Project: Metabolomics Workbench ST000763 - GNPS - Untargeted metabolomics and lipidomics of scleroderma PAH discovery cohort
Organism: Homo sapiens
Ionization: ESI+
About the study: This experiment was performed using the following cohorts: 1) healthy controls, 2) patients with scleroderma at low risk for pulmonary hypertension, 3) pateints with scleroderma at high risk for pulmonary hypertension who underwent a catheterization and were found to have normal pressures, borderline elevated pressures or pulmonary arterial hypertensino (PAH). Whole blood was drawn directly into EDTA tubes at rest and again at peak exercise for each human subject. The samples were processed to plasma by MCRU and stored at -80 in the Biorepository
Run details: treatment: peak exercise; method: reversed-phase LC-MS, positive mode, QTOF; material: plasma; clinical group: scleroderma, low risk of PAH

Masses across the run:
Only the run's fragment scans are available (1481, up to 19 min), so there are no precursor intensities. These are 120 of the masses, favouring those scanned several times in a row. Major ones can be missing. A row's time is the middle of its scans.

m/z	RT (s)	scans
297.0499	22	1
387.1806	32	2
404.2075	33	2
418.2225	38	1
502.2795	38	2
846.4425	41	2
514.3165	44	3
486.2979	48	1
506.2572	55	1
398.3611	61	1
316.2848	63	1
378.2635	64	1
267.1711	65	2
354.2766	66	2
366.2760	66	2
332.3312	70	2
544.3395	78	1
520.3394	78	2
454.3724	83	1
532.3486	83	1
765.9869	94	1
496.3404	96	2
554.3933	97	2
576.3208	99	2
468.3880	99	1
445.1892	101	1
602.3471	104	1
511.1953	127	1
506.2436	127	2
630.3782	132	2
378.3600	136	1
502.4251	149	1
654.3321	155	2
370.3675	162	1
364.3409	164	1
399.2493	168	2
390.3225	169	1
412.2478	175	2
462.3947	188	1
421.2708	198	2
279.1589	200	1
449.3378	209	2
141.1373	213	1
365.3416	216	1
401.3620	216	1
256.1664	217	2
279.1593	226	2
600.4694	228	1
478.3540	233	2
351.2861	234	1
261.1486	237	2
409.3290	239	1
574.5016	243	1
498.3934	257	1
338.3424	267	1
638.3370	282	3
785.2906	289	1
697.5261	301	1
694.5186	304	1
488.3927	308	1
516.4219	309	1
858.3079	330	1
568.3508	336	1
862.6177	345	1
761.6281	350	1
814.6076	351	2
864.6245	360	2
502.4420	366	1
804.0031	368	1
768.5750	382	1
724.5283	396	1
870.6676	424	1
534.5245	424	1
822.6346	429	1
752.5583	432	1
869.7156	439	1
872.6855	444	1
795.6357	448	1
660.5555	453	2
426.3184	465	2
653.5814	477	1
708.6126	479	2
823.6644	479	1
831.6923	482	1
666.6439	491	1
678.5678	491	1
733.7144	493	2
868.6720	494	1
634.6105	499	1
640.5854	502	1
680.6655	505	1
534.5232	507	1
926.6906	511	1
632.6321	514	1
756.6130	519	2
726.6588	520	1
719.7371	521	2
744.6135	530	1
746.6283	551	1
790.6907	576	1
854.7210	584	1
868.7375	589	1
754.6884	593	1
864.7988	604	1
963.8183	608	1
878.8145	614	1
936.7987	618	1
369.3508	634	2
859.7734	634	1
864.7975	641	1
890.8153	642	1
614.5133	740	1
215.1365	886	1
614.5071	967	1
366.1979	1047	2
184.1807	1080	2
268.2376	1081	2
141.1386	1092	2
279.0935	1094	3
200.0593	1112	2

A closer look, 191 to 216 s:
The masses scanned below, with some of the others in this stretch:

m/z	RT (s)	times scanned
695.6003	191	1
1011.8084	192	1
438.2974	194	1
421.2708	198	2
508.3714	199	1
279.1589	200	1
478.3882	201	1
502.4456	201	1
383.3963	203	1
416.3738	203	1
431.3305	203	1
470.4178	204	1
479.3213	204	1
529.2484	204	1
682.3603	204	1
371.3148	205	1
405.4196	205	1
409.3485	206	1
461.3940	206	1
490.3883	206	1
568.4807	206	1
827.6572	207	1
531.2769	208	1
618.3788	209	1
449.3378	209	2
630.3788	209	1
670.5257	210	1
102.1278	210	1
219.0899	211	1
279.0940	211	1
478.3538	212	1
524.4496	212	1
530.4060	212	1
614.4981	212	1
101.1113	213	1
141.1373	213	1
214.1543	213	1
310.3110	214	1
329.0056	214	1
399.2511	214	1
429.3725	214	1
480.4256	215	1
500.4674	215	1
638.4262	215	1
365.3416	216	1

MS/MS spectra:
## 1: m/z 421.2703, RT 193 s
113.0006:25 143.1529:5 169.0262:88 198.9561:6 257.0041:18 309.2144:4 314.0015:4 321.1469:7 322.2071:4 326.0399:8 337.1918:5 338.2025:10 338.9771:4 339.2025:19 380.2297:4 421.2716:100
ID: Ranked ion formulas (unconfirmed): C21H42O6P+, score 0.28.

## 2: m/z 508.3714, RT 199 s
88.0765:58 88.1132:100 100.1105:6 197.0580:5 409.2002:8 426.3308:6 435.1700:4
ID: Low-mass fragments fit 88.1132 C5H14N+, 88.0765 C4H10NO+.

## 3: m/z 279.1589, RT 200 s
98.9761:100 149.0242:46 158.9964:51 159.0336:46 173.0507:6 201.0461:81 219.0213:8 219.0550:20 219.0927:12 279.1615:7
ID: Tentative composition C16H23O4+. May be an in-source fragment. Some main peaks are unassigned, so the spectrum may be mixed.

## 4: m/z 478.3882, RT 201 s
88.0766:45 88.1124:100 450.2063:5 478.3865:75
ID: Tentative composition C29H52NO4+.
Peaks:
  478.3865 = C29H52NO4+ precursor
  88.1124 = C5H14N+
  88.0766 = C4H10NO+

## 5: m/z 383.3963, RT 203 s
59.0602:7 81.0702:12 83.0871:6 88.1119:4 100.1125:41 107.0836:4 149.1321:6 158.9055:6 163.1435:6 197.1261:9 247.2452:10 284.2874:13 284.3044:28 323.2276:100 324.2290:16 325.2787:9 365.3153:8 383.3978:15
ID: Low-mass fragments fit 163.1435 C7H19N2O2+, 149.1321 C11H17+, 100.1125 C6H14N+, 81.0702 C6H9+, 59.0602 C2H7N2+.

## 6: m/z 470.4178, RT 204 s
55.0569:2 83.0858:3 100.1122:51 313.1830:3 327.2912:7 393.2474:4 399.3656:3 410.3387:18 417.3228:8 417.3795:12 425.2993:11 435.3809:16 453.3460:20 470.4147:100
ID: Neutral losses: H2O + NH3 to 435.3809. Low-mass fragments fit 100.1122 C6H14N+, 83.0858 C6H11+.

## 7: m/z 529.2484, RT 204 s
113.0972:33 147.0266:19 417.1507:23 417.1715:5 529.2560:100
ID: Tentative composition C32H37N2O3S+. This scan alone may not settle the call.
Candidates for C32H36N2O3S [M+H]+, with the chance of each:
  CC1(C)CC(n2c(SCC(=O)c3ccccc3)nc3c(c2=O)C2(CCCCC2)Cc2ccccc2-3)CCO1 (0.36)
  something else (0.64)
Peaks:
  529.2560 = C32H37N2O3S+ precursor
  417.1507 = C26H25O3S+
  147.0266 = C9H7S+
  113.0972 = C7H13O+

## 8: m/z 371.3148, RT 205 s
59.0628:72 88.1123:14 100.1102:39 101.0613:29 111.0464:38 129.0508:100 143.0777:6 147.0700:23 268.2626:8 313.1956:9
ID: The ion is C22H43O4+. This scan alone may not settle the call. Some main peaks are unassigned, so the spectrum may be mixed.

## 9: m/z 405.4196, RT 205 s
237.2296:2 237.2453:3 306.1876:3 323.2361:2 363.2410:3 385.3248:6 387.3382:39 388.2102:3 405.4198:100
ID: Tentative composition C27H53N2+. This scan alone may not settle the call.

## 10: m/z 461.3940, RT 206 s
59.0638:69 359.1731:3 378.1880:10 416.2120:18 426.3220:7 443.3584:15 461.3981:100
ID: Tentative composition C25H53N2O5+. Another ion of the same compound would help confirm this.

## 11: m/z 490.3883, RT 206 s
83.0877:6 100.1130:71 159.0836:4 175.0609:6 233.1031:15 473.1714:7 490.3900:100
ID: Tentative composition C30H52NO4+.
Peaks:
  490.3900 = C30H52NO4+ precursor
  100.1130 = C6H14N+

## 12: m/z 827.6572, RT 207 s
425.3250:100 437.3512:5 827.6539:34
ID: Tentative composition C46H92NaO10+. Another ion of the same compound would help confirm this.

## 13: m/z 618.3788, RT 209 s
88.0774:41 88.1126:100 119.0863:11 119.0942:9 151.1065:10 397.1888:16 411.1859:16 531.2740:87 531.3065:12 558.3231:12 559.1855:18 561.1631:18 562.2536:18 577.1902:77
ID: Low-mass fragments fit 119.0863 C9H11+, 88.1126 C5H14N+.

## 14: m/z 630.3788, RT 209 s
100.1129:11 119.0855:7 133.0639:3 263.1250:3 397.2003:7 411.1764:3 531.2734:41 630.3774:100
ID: Low-mass fragments fit 119.0855 C9H11+, 100.1129 C6H14N+.

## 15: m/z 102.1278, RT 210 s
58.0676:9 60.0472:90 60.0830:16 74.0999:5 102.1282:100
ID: Tentative composition C6H16N+.

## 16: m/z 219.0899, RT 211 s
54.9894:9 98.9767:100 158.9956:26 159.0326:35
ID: Likely metal adduct ion.

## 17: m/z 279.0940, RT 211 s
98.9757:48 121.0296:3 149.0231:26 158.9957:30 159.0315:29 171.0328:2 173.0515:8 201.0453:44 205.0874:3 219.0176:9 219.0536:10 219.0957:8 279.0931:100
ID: The ion is C18H16OP+.

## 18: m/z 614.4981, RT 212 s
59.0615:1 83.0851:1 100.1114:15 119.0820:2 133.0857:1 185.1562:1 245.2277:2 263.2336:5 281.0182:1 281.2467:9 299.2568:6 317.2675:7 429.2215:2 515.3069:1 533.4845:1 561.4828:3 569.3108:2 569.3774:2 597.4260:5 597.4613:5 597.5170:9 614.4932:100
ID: Low-mass fragments fit 100.1114 C6H14N+, 59.0615 C2H7N2+.

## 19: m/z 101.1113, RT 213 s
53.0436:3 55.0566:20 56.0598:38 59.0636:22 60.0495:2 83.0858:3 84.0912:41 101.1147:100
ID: Neutral losses: C3H6 to 59.0636.

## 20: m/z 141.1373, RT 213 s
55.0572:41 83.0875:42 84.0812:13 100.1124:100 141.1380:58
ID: Tentative composition C8H17N2+.
Peaks:
  141.1380 = C8H17N2+ precursor
  100.1124 = C6H14N+
  84.0812 = C5H10N+

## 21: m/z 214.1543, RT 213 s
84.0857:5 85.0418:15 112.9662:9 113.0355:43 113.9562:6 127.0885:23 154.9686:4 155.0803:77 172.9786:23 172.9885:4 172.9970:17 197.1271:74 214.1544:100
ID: Tentative composition C10H20N3O2+. This scan alone may not settle the call.

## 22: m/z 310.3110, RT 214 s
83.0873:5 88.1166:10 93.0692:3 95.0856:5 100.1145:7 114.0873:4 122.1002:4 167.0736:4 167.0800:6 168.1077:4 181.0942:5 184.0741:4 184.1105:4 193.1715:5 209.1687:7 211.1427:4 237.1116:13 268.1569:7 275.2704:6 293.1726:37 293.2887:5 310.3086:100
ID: Tentative composition C20H40NO+. This scan alone may not settle the call.

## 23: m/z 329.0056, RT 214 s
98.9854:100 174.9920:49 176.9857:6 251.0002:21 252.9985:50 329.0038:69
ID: Tentative composition C9H19Cl3O4P+. The selected precursor is its M+2 isotope peak.

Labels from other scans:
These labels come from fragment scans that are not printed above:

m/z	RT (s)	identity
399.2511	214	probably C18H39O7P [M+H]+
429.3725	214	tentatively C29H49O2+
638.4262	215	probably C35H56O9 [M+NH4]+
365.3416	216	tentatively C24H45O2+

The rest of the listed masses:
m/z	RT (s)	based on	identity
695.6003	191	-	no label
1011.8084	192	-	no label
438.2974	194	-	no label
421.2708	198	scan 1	no label
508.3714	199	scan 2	no label
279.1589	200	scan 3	tentatively C16H23O4+ (the spectrum may be mixed)
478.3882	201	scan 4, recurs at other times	tentatively C29H52NO4+ (perhaps background, or a peak's tail)
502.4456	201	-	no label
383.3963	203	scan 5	no label
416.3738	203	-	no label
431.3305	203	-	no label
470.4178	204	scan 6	no label
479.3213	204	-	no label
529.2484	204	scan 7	tentatively C32H37N2O3S+
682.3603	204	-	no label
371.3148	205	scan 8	probably C22H43O4+ (the spectrum may be mixed)
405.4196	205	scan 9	tentatively C27H53N2+
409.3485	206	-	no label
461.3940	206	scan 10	tentatively C25H53N2O5+
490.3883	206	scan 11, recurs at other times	tentatively C30H52NO4+ (perhaps background, or a peak's tail)
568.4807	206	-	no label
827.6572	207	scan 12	tentatively C46H92NaO10+
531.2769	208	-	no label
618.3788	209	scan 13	no label
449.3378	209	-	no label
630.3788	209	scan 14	no label
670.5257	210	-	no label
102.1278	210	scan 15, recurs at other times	tentatively C6H16N+ (perhaps background, or a peak's tail)
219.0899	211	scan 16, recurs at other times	probably a metal adduct ion (perhaps background, or a peak's tail)
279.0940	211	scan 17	probably C18H16OP+
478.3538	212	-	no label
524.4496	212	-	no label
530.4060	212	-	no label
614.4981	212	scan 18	no label
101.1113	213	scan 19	no label
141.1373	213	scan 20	tentatively C8H17N2+
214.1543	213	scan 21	tentatively C10H20N3O2+
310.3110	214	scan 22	tentatively C20H40NO+
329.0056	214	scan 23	perhaps an isotope peak of C9H19Cl3O4P+
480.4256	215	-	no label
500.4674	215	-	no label